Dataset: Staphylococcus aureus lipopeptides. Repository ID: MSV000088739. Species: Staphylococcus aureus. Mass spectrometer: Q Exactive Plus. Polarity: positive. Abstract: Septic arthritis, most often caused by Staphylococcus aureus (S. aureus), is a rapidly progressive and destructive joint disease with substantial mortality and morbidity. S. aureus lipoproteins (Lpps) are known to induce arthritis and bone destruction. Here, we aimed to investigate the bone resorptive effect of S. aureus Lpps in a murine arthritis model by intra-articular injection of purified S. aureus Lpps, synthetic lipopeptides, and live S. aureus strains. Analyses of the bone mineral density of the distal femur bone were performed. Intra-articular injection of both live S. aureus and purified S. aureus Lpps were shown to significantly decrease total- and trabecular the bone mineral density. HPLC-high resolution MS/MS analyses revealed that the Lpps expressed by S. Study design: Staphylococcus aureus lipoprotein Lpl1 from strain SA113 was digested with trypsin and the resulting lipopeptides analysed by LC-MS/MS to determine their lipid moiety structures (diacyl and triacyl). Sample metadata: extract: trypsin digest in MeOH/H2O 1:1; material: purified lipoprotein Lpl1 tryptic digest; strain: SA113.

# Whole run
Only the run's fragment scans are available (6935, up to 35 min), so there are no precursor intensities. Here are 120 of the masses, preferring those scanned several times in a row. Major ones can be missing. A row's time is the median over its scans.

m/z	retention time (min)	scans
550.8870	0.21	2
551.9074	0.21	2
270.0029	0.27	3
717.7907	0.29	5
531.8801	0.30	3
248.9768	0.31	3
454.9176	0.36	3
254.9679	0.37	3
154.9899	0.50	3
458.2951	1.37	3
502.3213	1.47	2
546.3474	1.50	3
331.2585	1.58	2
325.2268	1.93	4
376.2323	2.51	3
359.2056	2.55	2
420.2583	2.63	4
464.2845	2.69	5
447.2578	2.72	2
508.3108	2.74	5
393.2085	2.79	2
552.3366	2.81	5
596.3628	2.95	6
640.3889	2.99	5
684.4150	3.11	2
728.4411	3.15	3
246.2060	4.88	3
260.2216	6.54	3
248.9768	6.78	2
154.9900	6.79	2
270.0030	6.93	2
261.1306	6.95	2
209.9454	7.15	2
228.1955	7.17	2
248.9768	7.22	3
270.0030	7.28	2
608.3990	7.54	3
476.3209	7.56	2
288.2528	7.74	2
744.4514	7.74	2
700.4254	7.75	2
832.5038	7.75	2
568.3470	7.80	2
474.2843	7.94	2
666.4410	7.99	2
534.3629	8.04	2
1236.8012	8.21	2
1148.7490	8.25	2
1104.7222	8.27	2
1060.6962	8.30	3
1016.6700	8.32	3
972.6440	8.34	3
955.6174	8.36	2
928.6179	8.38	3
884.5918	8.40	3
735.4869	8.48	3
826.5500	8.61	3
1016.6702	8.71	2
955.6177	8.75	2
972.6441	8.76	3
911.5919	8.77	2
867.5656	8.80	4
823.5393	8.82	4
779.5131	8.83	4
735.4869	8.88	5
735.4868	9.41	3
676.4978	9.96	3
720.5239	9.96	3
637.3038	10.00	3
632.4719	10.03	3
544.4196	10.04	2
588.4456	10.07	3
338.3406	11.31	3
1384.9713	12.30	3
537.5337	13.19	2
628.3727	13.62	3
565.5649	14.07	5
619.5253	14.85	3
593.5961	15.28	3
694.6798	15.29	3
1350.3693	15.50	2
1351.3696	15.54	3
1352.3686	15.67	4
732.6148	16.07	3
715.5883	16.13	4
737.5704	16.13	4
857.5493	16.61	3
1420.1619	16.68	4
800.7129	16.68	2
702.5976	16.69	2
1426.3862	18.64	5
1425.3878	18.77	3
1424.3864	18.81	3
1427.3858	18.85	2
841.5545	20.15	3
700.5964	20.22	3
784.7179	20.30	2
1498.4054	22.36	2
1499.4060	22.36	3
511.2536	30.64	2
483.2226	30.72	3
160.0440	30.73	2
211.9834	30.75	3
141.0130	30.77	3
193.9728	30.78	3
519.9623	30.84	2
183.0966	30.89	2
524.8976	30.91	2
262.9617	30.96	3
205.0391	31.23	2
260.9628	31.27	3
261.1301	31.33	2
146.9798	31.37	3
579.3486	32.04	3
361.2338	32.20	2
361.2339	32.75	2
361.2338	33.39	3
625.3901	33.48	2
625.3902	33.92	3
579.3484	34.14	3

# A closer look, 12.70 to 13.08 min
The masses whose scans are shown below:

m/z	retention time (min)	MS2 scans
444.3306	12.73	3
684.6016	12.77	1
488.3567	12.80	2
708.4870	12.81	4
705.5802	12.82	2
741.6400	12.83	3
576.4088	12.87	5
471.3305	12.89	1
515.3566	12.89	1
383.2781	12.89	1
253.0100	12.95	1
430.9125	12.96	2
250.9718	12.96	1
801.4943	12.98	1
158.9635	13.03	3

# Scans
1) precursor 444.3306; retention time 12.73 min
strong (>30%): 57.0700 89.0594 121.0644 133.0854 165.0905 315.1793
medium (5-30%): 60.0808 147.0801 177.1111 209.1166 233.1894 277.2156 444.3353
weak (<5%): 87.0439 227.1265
Composition C24H46NO6+; not identified further. Estimated probability 1.00.
Peaks:
444.3353 C24H46NO6+ precursor
315.1793 C16H27O6+
233.1894 C16H25O+
227.1265 C12H19O4+
209.1166 C12H17O3+
165.0905 C10H13O2+
147.0801 C10H11O+
121.0644 C8H9O+
87.0439 C4H7O2+
57.0700 C4H9+

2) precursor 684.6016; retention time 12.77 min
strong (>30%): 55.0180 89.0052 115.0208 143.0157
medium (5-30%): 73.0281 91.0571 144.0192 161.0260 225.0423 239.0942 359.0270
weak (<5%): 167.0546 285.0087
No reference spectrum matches. No formula scored well. Fragments with one fitting formula: 73.0281 C3H5O2+, 55.0180 C3H3O+.

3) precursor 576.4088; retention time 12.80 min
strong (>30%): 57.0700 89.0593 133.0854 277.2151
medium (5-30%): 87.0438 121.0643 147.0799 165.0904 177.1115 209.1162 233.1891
Tentatively Anapoe-X-114, CC(C)(C)CC(C)(C)c1ccc(OCCOCCOCCOCCOCCOCCOCCOCCO)cc1 or a related isomer (C30H54O9, [M+NH4]+). Estimated probability 0.52.
Peaks:
277.2151 C18H29O2+
233.1891 C16H25O+
209.1162 C12H17O3+
177.1115 C8H17O4+
165.0904 C10H13O2+
147.0799 C10H11O+
133.0854 C6H13O3+
121.0643 C8H9O+
89.0593 C4H9O2+
87.0438 C4H7O2+
57.0700 C4H9+
Structure candidates for C30H54O9 [M+NH4]+, most likely first:
Anapoe-X-114, CC(C)(C)CC(C)(C)c1ccc(OCCOCCOCCOCCOCCOCCOCCOCCO)cc1 (0.38)
CCCCCCCCc1ccc(OCCOCCOCCOCCOCCOCCOCCOCCO)cc1 (0.11)
other (0.51)

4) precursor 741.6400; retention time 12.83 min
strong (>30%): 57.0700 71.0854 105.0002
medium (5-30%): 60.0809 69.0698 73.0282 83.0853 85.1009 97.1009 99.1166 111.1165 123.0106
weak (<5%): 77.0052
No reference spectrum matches. No formula scored well. Fragments with one fitting formula: 111.1165 C8H15+, 99.1166 C7H15+, 97.1009 C7H13+, 85.1009 C6H13+, 83.0853 C6H11+, 73.0282 C3H5O2+, 71.0854 C5H11+, 69.0698 C5H9+, 60.0809 C3H10N+, 57.0700 C4H9+.

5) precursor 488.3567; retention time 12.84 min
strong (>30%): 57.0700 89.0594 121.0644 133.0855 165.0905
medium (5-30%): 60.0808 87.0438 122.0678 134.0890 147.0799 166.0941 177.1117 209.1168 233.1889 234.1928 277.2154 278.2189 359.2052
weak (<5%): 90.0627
Tentatively CC(C)(C)CC(C)(C)c1ccc(OCCOCCOCCOCCOCCOCCO)cc1 or a related isomer (C26H46O7, [M+NH4]+). Estimated probability 0.52.
Peaks:
359.2052 C18H31O7+
233.1889 C16H25O+
209.1168 C12H17O3+
165.0905 C10H13O2+
147.0799 C10H11O+
121.0644 C8H9O+
87.0438 C4H7O2+
57.0700 C4H9+
Structure candidates for C26H46O7 [M+NH4]+, most likely first:
CC(C)(C)CC(C)(C)c1ccc(OCCOCCOCCOCCOCCOCCO)cc1 (0.42)
other (0.58)

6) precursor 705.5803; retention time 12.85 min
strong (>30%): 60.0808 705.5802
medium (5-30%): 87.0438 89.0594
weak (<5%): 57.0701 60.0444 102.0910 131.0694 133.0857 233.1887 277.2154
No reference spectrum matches. No formula scored well. Fragments with one fitting formula: 133.0857 C6H13O3+, 89.0594 C4H9O2+, 87.0438 C4H7O2+, 60.0808 C3H10N+, 60.0444 C2H6NO+, 57.0701 C4H9+.

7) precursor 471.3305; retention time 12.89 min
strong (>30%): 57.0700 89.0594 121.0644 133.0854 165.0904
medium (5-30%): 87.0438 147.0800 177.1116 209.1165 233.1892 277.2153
[M+H]+ of C26H46O7; best candidate, uncertain: CC(C)(C)CC(C)(C)c1ccc(OCCOCCOCCOCCOCCOCCO)cc1. Estimated probability 0.56.
Peaks:
277.2153 C18H29O2+
233.1892 C16H25O+
209.1165 C12H17O3+
165.0904 C10H13O2+
147.0800 C10H11O+
121.0644 C8H9O+
87.0438 C4H7O2+
57.0700 C4H9+
Structure candidates for C26H46O7 [M+H]+, most likely first:
CC(C)(C)CC(C)(C)c1ccc(OCCOCCOCCOCCOCCOCCO)cc1 (0.56)
other (0.44)

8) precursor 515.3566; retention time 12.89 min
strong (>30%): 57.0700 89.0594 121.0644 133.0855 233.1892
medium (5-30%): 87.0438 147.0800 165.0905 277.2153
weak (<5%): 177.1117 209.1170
Likely CC(C)(C)CC(C)(C)c1ccc(OCCOCCOCCOCCOCCOCCOCCO)cc1 (C28H50O8, [M+H]+). Estimated probability 0.72.
Peaks:
277.2153 C18H29O2+ (piece *CCOCCOc1ccc(C(C)(C)CC(C)(C)C)cc1)
233.1892 C16H25O+ (piece *CCOc1ccc(C(C)(C)CC(C)(C)C)cc1)
209.1170 C12H17O3+
165.0905 C10H13O2+
147.0800 C10H11O+
121.0644 C8H9O+
87.0438 C4H7O2+
57.0700 C4H9+ (piece *C(C)(C)C)
Structure candidates for C28H50O8 [M+H]+, most likely first:
CC(C)(C)CC(C)(C)c1ccc(OCCOCCOCCOCCOCCOCCOCCO)cc1 (0.72)
other (0.28)

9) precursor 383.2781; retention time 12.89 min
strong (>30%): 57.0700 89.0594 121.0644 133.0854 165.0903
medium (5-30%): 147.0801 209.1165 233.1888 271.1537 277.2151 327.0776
Likely Triton X-45(n=4), CC(C)(C)CC(C)(C)c1ccc(OCCOCCOCCOCCO)cc1 (C22H38O5, [M+H]+). Estimated probability 0.76. Class: Benzene and substituted derivatives.
Peaks:
277.2151 C18H29O2+ (piece *CCOCCOc1ccc(C(C)(C)CC(C)(C)C)cc1)
271.1537 C14H23O5+ (piece *c1ccc(OCCOCCOCCOCCO)cc1)
233.1888 C16H25O+ (piece *CCOc1ccc(C(C)(C)CC(C)(C)C)cc1)
209.1165 C12H17O3+
165.0903 C10H13O2+
147.0801 C10H11O+
121.0644 C8H9O+
57.0700 C4H9+ (piece *C(C)(C)C)
Structure candidates for C22H38O5 [M+H]+, most likely first:
Triton X-45(n=4), CC(C)(C)CC(C)(C)c1ccc(OCCOCCOCCOCCO)cc1 (0.76)
other (0.24)

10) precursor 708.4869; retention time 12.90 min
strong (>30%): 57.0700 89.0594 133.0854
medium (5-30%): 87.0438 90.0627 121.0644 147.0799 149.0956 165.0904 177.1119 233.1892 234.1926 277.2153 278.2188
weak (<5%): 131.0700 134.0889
Likely Octoxynol-11, CC(C)(C)CC(C)(C)c1ccc(OCCOCCOCCOCCOCCOCCOCCOCCOCCOCCOCCO)cc1 (C36H66O12, [M+NH4]+). Estimated probability 0.76.
Peaks:
277.2153 C18H29O2+ (piece *CCOCCOc1ccc(C(C)(C)CC(C)(C)C)cc1)
233.1892 C16H25O+ (piece *CCOc1ccc(C(C)(C)CC(C)(C)C)cc1)
177.1119 C8H17O4+ (piece *CCOCCOCCOCCO)
165.0904 C10H13O2+
149.0956 C10H13O+
147.0799 C10H11O+
133.0854 C6H13O3+ (piece *CCOCCOCCO)
131.0700 C6H11O3+
121.0644 C8H9O+
89.0594 C4H9O2+ (piece *CCOCCO)
87.0438 C4H7O2+
57.0700 C4H9+ (piece *C(C)(C)C)
Structure candidates for C36H66O12 [M+NH4]+, most likely first:
Octoxynol-11, CC(C)(C)CC(C)(C)c1ccc(OCCOCCOCCOCCOCCOCCOCCOCCOCCOCCOCCO)cc1 (0.76)
CCCCCCCCc1ccc(OCCOCCOCCOCCOCCOCCOCCOCCOCCOCCOCCO)cc1 (0.03)
other (0.21)

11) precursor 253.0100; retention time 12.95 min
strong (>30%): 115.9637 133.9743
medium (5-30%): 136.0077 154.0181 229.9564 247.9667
Reads as inorganic or metal-containing ion. Estimated probability 0.80.

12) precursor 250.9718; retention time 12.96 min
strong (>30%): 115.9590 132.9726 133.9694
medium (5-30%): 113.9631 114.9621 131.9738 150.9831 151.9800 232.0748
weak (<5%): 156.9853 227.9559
Reads as inorganic or metal-containing ion. Estimated probability 0.80.

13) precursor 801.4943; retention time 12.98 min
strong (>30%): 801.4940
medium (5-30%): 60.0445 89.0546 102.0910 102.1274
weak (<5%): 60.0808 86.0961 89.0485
Composition C40H74NaO14+; not identified further. This ion alone may not settle the call.

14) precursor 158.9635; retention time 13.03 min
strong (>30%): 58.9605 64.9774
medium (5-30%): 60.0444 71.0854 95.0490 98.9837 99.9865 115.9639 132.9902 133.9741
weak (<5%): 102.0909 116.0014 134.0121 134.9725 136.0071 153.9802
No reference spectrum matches. No formula scored well.

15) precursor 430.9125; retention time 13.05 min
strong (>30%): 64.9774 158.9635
Reads as salt cluster ion. Estimated probability 0.65.

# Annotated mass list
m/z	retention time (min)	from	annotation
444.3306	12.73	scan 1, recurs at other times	C24H46NO6+ (perhaps background, or a peak's tail)
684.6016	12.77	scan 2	unassigned
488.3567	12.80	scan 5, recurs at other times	tentatively CC(C)(C)CC(C)(C)c1ccc(OCCOCCOCCOCCOCCOCCO)cc1 or an isomer, C26H46O7 [M+NH4]+, usually a lab contaminant (perhaps background, or a peak's tail)
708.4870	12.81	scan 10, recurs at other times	likely Octoxynol-11, C36H66O12 [M+NH4]+, usually a lab contaminant (perhaps background, or a peak's tail)
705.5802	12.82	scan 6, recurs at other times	unassigned (perhaps background, or a peak's tail)
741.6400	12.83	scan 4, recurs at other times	unassigned (perhaps background, or a peak's tail)
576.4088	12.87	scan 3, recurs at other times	tentatively Anapoe-X-114 or an isomer, C30H54O9 [M+NH4]+, usually a lab contaminant (perhaps background, or a peak's tail)
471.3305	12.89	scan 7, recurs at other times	tentatively CC(C)(C)CC(C)(C)c1ccc(OCCOCCOCCOCCOCCOCCO)cc1, C26H46O7 [M+H]+, usually a lab contaminant (perhaps background, or a peak's tail)
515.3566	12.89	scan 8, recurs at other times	likely CC(C)(C)CC(C)(C)c1ccc(OCCOCCOCCOCCOCCOCCOCCO)cc1, C28H50O8 [M+H]+, usually a lab contaminant (perhaps background, or a peak's tail)
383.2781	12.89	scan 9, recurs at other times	likely Triton X-45(n=4), C22H38O5 [M+H]+, usually a lab contaminant (perhaps background, or a peak's tail)
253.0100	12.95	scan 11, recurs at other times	probably an inorganic or metal-containing ion (perhaps background, or a peak's tail)
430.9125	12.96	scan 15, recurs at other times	probably a salt cluster ion (perhaps background, or a peak's tail)
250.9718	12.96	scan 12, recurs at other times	probably an inorganic or metal-containing ion (perhaps background, or a peak's tail)
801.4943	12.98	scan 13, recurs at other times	probably C40H74NaO14+ (perhaps background, or a peak's tail)
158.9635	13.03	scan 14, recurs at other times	unassigned (perhaps background, or a peak's tail)